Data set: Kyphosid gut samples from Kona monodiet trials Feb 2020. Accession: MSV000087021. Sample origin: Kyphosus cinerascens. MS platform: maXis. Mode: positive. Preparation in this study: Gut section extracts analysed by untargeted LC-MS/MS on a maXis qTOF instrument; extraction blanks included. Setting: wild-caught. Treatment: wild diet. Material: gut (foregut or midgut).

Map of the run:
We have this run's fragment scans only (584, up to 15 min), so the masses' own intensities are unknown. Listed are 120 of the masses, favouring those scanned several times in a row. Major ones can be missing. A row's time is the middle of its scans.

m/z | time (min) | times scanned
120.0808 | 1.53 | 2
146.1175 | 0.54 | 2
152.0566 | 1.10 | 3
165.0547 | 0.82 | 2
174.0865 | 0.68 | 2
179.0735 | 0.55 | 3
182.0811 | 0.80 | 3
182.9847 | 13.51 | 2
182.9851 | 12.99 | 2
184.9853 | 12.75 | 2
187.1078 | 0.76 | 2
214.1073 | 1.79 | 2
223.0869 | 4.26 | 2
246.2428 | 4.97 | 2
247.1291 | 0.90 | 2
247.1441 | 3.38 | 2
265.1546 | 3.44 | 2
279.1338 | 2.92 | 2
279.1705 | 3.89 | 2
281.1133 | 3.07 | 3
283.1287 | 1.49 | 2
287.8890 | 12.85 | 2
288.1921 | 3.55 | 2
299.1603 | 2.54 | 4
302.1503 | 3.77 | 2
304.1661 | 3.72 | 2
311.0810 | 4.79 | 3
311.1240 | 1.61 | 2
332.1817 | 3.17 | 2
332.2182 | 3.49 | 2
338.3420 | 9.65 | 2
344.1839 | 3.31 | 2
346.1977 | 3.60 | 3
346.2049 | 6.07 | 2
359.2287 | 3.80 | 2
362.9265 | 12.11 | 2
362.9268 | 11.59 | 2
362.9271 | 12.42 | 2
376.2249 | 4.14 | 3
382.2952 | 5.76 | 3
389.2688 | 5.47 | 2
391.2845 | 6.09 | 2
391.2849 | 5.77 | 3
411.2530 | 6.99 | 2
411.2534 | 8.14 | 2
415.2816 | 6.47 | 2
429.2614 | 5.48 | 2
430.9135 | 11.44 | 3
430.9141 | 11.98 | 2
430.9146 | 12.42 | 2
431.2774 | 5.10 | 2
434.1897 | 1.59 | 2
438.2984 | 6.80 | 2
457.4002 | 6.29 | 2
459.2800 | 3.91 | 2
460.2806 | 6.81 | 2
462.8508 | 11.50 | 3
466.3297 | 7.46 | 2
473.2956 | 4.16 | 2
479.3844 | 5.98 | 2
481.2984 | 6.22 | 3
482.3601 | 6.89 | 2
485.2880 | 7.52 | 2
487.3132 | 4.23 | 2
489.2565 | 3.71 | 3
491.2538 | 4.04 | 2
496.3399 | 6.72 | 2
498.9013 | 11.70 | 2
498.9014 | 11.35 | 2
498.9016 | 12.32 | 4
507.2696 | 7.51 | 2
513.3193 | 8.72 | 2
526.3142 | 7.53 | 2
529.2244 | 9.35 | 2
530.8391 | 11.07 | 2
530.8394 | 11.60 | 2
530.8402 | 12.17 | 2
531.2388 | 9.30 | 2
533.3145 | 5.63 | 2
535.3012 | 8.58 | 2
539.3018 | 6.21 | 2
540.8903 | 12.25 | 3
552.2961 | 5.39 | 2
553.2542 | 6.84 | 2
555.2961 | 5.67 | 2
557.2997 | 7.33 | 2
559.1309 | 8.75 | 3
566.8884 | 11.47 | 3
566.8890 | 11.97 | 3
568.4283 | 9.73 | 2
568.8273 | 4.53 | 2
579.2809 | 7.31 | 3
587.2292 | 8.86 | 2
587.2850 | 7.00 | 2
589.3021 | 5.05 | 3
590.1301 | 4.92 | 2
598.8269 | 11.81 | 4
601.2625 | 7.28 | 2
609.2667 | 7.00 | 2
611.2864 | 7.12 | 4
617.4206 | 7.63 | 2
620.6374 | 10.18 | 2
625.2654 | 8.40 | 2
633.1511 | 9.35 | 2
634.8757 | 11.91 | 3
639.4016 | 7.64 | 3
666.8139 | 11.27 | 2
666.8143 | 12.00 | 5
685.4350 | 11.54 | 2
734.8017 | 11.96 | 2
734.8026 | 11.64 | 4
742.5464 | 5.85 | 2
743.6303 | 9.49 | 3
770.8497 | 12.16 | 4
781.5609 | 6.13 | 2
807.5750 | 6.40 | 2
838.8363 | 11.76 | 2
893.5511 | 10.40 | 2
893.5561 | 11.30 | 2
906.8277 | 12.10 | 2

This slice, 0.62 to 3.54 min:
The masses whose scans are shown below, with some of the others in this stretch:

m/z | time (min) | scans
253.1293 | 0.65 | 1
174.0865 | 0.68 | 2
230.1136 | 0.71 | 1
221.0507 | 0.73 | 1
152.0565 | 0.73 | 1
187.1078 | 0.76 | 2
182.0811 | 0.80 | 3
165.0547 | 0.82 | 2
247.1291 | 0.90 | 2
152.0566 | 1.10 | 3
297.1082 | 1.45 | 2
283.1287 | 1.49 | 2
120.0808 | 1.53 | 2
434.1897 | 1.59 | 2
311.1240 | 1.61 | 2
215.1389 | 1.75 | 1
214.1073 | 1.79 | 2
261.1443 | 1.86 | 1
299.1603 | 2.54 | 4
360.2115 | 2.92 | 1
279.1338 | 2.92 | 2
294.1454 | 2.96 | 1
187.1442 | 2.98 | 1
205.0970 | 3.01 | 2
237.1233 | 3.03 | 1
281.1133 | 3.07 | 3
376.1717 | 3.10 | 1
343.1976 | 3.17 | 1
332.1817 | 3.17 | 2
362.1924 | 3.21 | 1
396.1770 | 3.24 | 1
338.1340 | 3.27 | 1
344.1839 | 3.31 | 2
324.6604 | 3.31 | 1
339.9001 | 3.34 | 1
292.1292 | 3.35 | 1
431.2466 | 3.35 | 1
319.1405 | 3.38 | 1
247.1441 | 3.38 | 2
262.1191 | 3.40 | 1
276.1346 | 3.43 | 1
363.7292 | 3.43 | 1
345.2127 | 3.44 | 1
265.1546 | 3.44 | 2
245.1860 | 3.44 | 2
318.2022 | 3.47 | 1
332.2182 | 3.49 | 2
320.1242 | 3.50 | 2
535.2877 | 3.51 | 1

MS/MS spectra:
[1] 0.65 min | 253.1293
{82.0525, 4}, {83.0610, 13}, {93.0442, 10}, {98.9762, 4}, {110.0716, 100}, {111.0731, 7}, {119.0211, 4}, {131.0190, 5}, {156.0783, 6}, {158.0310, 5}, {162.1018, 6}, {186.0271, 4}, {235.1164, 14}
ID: Tentatively Histidylproline, NC(Cc1c[nH]cn1)C(=O)N1CCCC1C(=O)O or a related isomer (C11H16N4O3, [M+H]+).
Fragment ions:
- 162.1018: C9H12N3+
- 110.0716: C5H8N3+
- 93.0442: C5H5N2+
- 83.0610: C4H7N2+

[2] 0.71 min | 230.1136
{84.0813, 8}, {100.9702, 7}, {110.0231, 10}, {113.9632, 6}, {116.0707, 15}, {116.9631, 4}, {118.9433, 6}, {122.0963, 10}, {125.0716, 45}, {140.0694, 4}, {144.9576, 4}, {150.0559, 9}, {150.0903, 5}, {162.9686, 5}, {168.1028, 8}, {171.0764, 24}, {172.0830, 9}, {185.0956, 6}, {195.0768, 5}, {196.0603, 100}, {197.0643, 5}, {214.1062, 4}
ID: Ion formula probably C9H16N3O4+. The call may need more than this one scan. Some main peaks are unassigned, so the spectrum may be mixed.

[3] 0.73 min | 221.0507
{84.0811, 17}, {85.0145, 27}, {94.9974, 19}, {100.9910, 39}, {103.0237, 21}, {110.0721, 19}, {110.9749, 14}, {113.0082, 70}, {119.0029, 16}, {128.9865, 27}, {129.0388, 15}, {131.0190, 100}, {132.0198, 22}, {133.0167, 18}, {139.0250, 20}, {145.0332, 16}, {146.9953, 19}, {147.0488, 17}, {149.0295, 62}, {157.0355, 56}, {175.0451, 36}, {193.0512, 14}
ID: Precursor loses CH2O2 to 175.0451, CH2O2 + H2O to 157.0355.

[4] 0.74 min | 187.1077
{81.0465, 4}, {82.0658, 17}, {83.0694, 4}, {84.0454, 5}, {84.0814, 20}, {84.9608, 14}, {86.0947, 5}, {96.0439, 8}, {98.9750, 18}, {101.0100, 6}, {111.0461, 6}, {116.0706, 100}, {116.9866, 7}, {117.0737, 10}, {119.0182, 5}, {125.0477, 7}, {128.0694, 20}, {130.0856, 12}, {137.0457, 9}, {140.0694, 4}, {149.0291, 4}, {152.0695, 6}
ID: The ion is C8H15N2O3+.
Chance of each structure for C8H14N2O3 [M+H]+:
- Alanyl-proline, CC(N)C(=O)N1CCCC1C(=O)O, p=41%
- 1-[2-(methylamino)acetyl]pyrrolidine-2-carboxylic acid, CNCC(=O)N1CCCC1C(=O)O, p=9%
- other, p=50%
Fragment ions:
- 130.0856: C6H12NO2+
- 116.0706: C5H10NO2+
- 96.0439: C5H6NO+
- 84.0814: C5H10N+
- 82.0658: C5H8N+

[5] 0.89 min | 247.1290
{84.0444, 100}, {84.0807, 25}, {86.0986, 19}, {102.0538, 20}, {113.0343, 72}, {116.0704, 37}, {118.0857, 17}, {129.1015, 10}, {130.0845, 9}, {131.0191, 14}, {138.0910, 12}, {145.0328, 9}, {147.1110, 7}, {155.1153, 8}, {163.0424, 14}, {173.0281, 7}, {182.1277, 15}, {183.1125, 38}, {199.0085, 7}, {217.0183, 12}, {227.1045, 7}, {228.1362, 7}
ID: C10H19N2O5+; most likely C10H18N2O5 as [M+H]+. No structure assigned.
Chance of each structure for C10H18N2O5 [M+H]+:
- H-glu-val-oh, CC(C)C(NC(=O)C(N)CCC(=O)O)C(=O)O, p=48%
- other, p=52%
Fragment ions:
- 183.1125: C9H15N2O2+
- 138.0910: C8H12NO+
- 129.1015: C6H13N2O+
- 118.0857: C5H12NO2+
- 116.0704: C5H10NO2+
- 113.0343: C4H5N2O2+
- 84.0807: C5H10N+
- 84.0444: C4H6NO+

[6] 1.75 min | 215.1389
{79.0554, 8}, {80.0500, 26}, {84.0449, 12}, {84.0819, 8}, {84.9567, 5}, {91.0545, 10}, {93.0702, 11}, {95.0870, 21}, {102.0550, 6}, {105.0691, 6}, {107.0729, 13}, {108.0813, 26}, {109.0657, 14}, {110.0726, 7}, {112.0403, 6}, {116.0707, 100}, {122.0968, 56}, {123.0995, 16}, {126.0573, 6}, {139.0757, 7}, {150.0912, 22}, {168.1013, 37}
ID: C10H19N2O3+; most likely C10H18N2O3 as [M+H]+. No structure assigned.
Fragment ions:
- 168.1013: C9H14NO2+
- 150.0912: C9H12NO+
- 139.0757: C8H11O2+
- 122.0968: C8H12N+
- 116.0707: C5H10NO2+
- 112.0403: C5H6NO2+
- 109.0657: C7H9O+
- 108.0813: C7H10N+
- 107.0729: C7H9N+•
- 105.0691: C8H9+
- 102.0550: C4H8NO2+
- 93.0702: C7H9+
- 91.0545: C7H7+
- 84.0449: C4H6NO+
- 80.0500: C5H6N+

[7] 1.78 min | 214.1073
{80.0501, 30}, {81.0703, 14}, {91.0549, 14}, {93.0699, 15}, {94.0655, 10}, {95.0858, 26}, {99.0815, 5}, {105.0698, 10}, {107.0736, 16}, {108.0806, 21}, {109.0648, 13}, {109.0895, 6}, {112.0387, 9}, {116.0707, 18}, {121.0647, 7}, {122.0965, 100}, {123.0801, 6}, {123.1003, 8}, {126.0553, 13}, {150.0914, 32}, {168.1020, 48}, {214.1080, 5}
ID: Level 3: C10H15NO4 | [M+H]+ | kainic acid or isomer | C(=C)(C)C1CNC(C(=O)O)C1CC(=O)O.
Fragment ions:
- 214.1080: precursor
- 168.1020: C9H14NO2+
- 150.0914: C9H12NO+
- 126.0553: C6H8NO2+
- 123.0801: C8H11O+
- 122.0965: C8H12N+
- 121.0647: C8H9O+
- 112.0387: C5H6NO2+
- 109.0648: C7H9O+
- 108.0806: C7H10N+
- 107.0736: C7H9N+•
- 105.0698: C8H9+
- 95.0858: C7H11+
- 94.0655: C6H8N+
- 93.0699: C7H9+
- 91.0549: C7H7+
- 81.0703: C6H9+
- 80.0501: C5H6N+

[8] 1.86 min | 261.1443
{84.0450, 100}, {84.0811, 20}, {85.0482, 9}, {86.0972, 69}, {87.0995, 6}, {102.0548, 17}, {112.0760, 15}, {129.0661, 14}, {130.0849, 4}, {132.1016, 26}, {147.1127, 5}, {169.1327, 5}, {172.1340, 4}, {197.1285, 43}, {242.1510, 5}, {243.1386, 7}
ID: C11H21N2O5+; most likely C11H20N2O5 as [M+H]+. No structure assigned. Class: Carboxylic acids and derivatives.
Chance of each structure for C11H20N2O5 [M+H]+:
- Glu-Leu, CC(C)CC(NC(=O)C(N)CCC(=O)O)C(=O)O, p=50%
- glutamylisoleucine, CCC(C)C(NC(=O)C(N)CCC(=O)O)C(=O)O, p=4%
- other, p=46%
Fragment ions:
- 197.1285: C10H17N2O2+
- 172.1340: C9H18NO2+
- 169.1327: C9H17N2O+
- 147.1127: C6H15N2O2+
- 132.1016: C6H14NO2+
- 129.0661: C5H9N2O2+
- 112.0760: C6H10NO+
- 102.0548: C4H8NO2+
- 86.0972: C5H12N+
- 84.0811: C5H10N+
- 84.0450: C4H6NO+

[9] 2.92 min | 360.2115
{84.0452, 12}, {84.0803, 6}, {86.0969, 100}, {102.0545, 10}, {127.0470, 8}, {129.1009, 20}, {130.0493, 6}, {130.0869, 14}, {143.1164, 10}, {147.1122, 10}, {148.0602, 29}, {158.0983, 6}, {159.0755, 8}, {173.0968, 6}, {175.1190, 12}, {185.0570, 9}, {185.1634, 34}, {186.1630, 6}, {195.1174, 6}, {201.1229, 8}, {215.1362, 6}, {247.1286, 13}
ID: Tentatively Leu-Val-Glu, CC(C)CC(N)C(=O)NC(C(=O)NC(CCC(=O)O)C(=O)O)C(C)C or a related isomer (C16H29N3O6, [M+H]+).
Chance of each structure for C16H29N3O6 [M+H]+:
- Leu-Val-Glu, CC(C)CC(N)C(=O)NC(C(=O)NC(CCC(=O)O)C(=O)O)C(C)C, p=8%
- Ile-Val-Glu, CCC(C)C(N)C(=O)NC(C(=O)NC(CCC(=O)O)C(=O)O)C(C)C, p=6%
- other, p=86%
Fragment ions:
- 247.1286: C10H19N2O5+
- 201.1229: C9H17N2O3+
- 195.1174: C15H15+
- 173.0968: C12H13O+
- 159.0755: C6H11N2O3+
- 148.0602: C5H10NO4+
- 147.1122: C6H15N2O2+
- 130.0869: C6H12NO2+
- 130.0493: C5H8NO3+
- 102.0545: C4H8NO2+
- 86.0969: C5H12N+
- 84.0803: C5H10N+
- 84.0452: C4H6NO+

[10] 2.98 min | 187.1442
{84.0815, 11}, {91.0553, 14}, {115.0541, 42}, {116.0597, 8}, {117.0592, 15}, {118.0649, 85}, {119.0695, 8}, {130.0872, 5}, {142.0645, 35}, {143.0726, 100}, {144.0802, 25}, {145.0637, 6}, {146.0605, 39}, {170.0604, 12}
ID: C9H19N2O2+; most likely C9H18N2O2 as [M+H]+. No structure assigned. Some main peaks are unassigned, so the spectrum may be mixed.

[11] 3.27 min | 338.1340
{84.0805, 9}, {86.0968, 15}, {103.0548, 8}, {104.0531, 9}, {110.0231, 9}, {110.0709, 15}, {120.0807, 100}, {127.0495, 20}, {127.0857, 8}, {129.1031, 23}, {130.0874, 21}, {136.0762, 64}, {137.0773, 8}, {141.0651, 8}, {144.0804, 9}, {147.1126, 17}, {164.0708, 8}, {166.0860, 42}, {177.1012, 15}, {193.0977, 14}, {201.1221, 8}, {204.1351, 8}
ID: Ranked ion formulas (unconfirmed): C16H21FN3O2S+ 0.84. Top candidate: [M+H]+ of C16H20FN3O2S. Under C16H21FN3O2S+: fragment formulas: 193.0977 C10H13N2O2+, 166.0860 C9H12NO2+, 164.0708 C9H10NO2+, 147.1126 C6H15N2O2+, 144.0804 C10H10N+, 141.0651 C6H9N2O2+, 129.1031 C6H13N2O+, 127.0857 C6H11N2O+, 127.0495 C5H7N2O2+, 120.0807 C8H10N+, 110.0709 C5H8N3+, 110.0231 C5H4NO2+, 104.0531 C4H10NS+, 86.0968 C5H12N+, 84.0805 C5H10N+.

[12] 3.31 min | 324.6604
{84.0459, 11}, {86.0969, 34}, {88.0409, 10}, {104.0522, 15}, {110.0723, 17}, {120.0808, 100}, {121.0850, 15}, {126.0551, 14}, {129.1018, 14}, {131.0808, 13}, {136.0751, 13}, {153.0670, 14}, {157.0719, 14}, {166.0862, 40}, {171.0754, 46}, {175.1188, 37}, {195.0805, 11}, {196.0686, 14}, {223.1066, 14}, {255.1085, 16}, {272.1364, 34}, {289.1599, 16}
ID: Small ions: 120.0808 C8H10N+, 86.0969 C5H12N+. Commonly read as 120.0808 (phenylalanine immonium), 86.0969 (leucine or isoleucine immonium), though other structures fit.

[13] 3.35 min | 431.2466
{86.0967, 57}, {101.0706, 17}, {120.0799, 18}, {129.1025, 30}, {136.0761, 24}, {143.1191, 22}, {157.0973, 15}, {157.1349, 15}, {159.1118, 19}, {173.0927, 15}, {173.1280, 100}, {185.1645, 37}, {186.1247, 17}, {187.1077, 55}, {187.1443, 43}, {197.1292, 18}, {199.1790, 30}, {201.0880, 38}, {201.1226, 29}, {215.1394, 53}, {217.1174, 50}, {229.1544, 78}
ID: Small ions: 157.0973 C7H13N2O2+, 136.0761 C8H10NO+, 129.1025 C6H13N2O+, 101.0706 C4H9N2O+, 86.0967 C5H12N+. Commonly read as 136.0761 (tyrosine immonium), 86.0967 (leucine or isoleucine immonium), though other structures fit.

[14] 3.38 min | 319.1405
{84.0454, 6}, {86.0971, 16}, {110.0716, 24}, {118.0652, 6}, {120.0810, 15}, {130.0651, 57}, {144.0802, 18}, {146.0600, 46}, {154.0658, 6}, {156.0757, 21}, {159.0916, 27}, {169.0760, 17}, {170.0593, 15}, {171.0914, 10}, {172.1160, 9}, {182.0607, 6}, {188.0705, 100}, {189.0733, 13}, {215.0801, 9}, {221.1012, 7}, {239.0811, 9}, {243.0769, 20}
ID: [M+H]+ of C15H18N4O4; probably Asn-Trp, NC(=O)CC(N)C(=O)NC(Cc1c[nH]c2ccccc12)C(=O)O or a near isomer. Class: Carboxylic acids and derivatives.
Fragment ions:
- 243.0769: C13H11N2O3+
- 239.0811: C14H11N2O2+
- 188.0705: C11H10NO2+
- 182.0607: C12H8NO+
- 171.0914: C11H11N2+
- 170.0593: C11H8NO+
- 169.0760: C11H9N2+
- 159.0916: C10H11N2+
- 154.0658: C11H8N+
- 146.0600: C9H8NO+
- 144.0802: C10H10N+
- 130.0651: C9H8N+
- 120.0810: C8H10N+
- 118.0652: C8H8N+
- 110.0716: C5H8N3+
- 86.0971: C5H12N+
- 84.0454: C4H6NO+

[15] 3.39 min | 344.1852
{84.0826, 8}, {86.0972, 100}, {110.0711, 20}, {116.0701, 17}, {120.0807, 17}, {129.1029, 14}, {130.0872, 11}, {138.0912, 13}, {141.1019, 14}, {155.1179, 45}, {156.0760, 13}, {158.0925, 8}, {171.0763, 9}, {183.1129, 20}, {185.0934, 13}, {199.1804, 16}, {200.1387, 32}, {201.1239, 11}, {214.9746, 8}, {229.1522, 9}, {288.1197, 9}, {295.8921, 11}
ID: Small ions: 158.0925 C6H12N3O2+, 155.1179 C8H15N2O+, 141.1019 C7H13N2O+, 138.0912 C8H12NO+, 120.0807 C8H10N+, 116.0701 C5H10NO2+, 110.0711 C5H8N3+. Commonly read as 120.0807 (phenylalanine immonium), 110.0711 (histidine immonium), though other structures fit.

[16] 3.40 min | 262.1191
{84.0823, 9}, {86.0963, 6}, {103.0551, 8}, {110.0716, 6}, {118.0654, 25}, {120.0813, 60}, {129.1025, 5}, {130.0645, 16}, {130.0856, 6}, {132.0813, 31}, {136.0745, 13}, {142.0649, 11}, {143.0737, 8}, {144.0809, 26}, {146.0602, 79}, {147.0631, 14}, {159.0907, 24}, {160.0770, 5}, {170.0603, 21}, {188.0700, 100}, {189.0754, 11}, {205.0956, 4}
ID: [M+H]+ of C13H15N3O3; probably Glycyl-tryptophan, NCC(=O)NC(Cc1c[nH]c2ccccc12)C(=O)O or a near isomer.
Fragment ions:
- 188.0700: C11H10NO2+
- 170.0603: C11H8NO+
- 159.0907: C10H11N2+
- 146.0602: C9H8NO+
- 144.0809: C10H10N+
- 142.0649: C10H8N+
- 132.0813: C9H10N+
- 130.0856: C6H12NO2+
- 130.0645: C9H8N+
- 120.0813: C8H10N+
- 118.0654: C8H8N+
- 110.0716: C5H8N3+
- 103.0551: C8H7+
- 86.0963: C5H12N+

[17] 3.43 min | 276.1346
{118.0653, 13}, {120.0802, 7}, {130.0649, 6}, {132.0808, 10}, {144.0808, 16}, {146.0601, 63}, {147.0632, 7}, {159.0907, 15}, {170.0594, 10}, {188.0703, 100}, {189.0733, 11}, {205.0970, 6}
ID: [M+H]+ of C14H17N3O3; probably Alanyl-tryptophan, CC(N)C(=O)NC(Cc1c[nH]c2ccccc12)C(=O)O or a near isomer. Class: Carboxylic acids and derivatives.
Fragment ions:
- 205.0970: C11H13N2O2+
- 188.0703: C11H10NO2+
- 170.0594: C11H8NO+
- 159.0907: C10H11N2+
- 146.0601: C9H8NO+
- 144.0808: C10H10N+
- 132.0808: C9H10N+
- 130.0649: C9H8N+
- 120.0802: C8H10N+
- 118.0653: C8H8N+

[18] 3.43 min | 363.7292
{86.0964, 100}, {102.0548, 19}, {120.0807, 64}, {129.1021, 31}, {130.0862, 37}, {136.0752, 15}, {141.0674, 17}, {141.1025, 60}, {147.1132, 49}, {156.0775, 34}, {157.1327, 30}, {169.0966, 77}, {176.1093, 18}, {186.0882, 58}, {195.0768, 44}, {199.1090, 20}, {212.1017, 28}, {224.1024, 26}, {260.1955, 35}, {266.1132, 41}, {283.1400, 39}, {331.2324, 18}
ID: Small ions: 147.1132 C6H15N2O2+, 141.1025 C7H13N2O+, 130.0862 C6H12NO2+, 129.1021 C6H13N2O+, 120.0807 C8H10N+, 102.0548 C4H8NO2+, 86.0964 C5H12N+. Commonly read as 120.0807 (phenylalanine immonium), 86.0964 (leucine or isoleucine immonium), though other structures fit.

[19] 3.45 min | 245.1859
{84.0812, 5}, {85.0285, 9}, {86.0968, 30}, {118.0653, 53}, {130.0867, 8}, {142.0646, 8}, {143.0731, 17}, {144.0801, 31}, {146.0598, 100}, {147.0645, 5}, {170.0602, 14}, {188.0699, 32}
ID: Ion formula probably C12H25N2O3+. A better scan would help confirm this. Some main peaks are unassigned, so the spectrum may be mixed.

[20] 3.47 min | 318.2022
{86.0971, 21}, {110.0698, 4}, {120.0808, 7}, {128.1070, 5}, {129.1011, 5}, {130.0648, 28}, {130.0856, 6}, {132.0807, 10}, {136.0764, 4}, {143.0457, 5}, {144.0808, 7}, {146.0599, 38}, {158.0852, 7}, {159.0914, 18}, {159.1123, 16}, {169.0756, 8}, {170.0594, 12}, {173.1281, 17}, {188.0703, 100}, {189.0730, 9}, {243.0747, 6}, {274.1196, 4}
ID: C14H28N3O5+; most likely C14H27N3O5 as [M+H]+. No structure assigned. A better scan would help confirm this.
Chance of each structure for C14H27N3O5 [M+H]+:
- Ser-Ile-Val, CCC(C)C(NC(=O)C(N)CO)C(=O)NC(C(=O)O)C(C)C, p=6%
- Ser-Leu-Val, CC(C)CC(NC(=O)C(N)CO)C(=O)NC(C(=O)O)C(C)C, p=5%
- Leu-Ser-Val, CC(C)CC(N)C(=O)NC(CO)C(=O)NC(C(=O)O)C(C)C, p=3%
- other, p=86%
Fragment ions:
- 173.1281: C8H17N2O2+
- 170.0594: C11H8NO+
- 169.0756: C11H9N2+
- 159.1123: C7H15N2O2+
- 159.0914: C10H11N2+
- 146.0599: C9H8NO+
- 144.0808: C10H10N+
- 143.0457: C5H7N2O3+
- 136.0764: C8H10NO+
- 132.0807: C9H10N+
- 130.0856: C6H12NO2+
- 130.0648: C9H8N+
- 128.1070: C7H14NO+
- 120.0808: C8H10N+
- 86.0971: C5H12N+

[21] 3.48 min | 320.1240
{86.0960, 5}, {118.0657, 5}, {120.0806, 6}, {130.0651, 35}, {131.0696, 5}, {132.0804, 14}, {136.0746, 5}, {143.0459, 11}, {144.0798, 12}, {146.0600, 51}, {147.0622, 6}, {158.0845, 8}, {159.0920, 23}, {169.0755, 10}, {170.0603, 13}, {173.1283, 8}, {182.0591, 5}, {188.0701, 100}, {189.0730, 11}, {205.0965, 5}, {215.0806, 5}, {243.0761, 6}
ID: Tentatively aspartyltryptophan, NC(CC(=O)O)C(=O)NC(Cc1c[nH]c2ccccc12)C(=O)O or a related isomer (C15H17N3O5, [M+H]+).
Fragment ions:
- 243.0761: C13H11N2O3+
- 215.0806: C12H11N2O2+
- 205.0965: C11H13N2O2+
- 188.0701: C11H10NO2+
- 182.0591: C12H8NO+
- 170.0603: C11H8NO+
- 169.0755: C11H9N2+
- 159.0920: C10H11N2+
- 146.0600: C9H8NO+
- 144.0798: C10H10N+
- 143.0459: C5H7N2O3+
- 132.0804: C9H10N+
- 130.0651: C9H8N+
- 120.0806: C8H10N+
- 118.0657: C8H8N+
- 86.0960: C5H12N+

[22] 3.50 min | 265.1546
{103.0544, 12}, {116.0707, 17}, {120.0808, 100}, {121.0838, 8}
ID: [M+H]+ of C14H20N2O3; probably Phenylalanylvaline, CC(C)C(NC(=O)C(N)Cc1ccccc1)C(=O)O or a near isomer.
Fragment ions:
- 120.0808: C8H10N+
- 116.0707: C5H10NO2+
- 103.0544: C8H7+

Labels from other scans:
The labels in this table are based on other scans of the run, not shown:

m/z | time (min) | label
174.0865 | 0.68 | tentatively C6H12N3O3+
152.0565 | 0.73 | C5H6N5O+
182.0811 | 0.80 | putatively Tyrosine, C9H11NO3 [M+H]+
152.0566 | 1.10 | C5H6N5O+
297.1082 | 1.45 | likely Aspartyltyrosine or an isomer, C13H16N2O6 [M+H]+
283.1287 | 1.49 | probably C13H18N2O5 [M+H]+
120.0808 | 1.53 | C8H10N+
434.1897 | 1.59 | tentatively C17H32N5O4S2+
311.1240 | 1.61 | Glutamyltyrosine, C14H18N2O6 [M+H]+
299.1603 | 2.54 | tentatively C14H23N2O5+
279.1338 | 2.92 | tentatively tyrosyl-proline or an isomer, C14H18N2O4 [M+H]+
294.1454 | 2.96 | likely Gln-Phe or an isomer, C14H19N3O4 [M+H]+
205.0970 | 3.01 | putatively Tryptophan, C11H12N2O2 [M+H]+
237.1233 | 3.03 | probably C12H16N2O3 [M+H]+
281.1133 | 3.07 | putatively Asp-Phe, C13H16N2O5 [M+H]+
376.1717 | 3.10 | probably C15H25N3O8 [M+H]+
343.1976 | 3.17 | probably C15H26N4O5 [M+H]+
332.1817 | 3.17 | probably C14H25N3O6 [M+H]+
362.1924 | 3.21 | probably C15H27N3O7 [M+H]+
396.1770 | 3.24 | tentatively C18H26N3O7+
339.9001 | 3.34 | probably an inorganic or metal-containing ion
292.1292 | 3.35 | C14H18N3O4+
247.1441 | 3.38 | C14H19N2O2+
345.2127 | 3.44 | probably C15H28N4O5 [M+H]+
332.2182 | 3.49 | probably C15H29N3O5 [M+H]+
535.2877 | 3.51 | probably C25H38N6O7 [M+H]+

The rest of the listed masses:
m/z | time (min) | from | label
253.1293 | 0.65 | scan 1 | tentatively Histidylproline or an isomer, C11H16N4O3 [M+H]+
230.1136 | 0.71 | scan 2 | tentatively C9H16N3O4+ (the spectrum may be mixed)
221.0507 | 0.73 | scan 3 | unlabelled
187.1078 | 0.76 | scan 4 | C8H15N2O3+
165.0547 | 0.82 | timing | probably [M+H-NH3]+ of the molecule that gives 182.0811 (putatively Tyrosine)
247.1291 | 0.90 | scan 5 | probably C10H18N2O5 [M+H]+
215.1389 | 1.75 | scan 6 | probably C10H18N2O3 [M+H]+
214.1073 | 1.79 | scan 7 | tentatively kainic acid or an isomer, C10H15NO4 [M+H]+
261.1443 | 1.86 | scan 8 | probably C11H20N2O5 [M+H]+
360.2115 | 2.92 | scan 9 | tentatively Leu-Val-Glu or an isomer, C16H29N3O6 [M+H]+
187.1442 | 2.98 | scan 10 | probably C9H18N2O2 [M+H]+ (the spectrum may be mixed)
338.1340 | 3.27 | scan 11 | unlabelled
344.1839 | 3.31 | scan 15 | unlabelled
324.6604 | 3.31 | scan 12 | unlabelled
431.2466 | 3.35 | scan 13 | unlabelled
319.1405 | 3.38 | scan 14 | likely Asn-Trp or an isomer, C15H18N4O4 [M+H]+
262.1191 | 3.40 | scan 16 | likely Glycyl-tryptophan or an isomer, C13H15N3O3 [M+H]+
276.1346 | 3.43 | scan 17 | likely Alanyl-tryptophan or an isomer, C14H17N3O3 [M+H]+
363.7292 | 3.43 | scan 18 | unlabelled
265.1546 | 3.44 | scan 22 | likely Phenylalanylvaline or an isomer, C14H20N2O3 [M+H]+
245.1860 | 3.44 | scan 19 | tentatively C12H25N2O3+ (the spectrum may be mixed)
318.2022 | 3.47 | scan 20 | probably C14H27N3O5 [M+H]+
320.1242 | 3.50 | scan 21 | tentatively aspartyltryptophan or an isomer, C15H17N3O5 [M+H]+

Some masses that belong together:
- At 0.80 min, 2 masses probably come from one molecule, putatively Tyrosine (C9H11NO3): 182.0811 [M+H]+ and 165.0547 [M+H-NH3]+.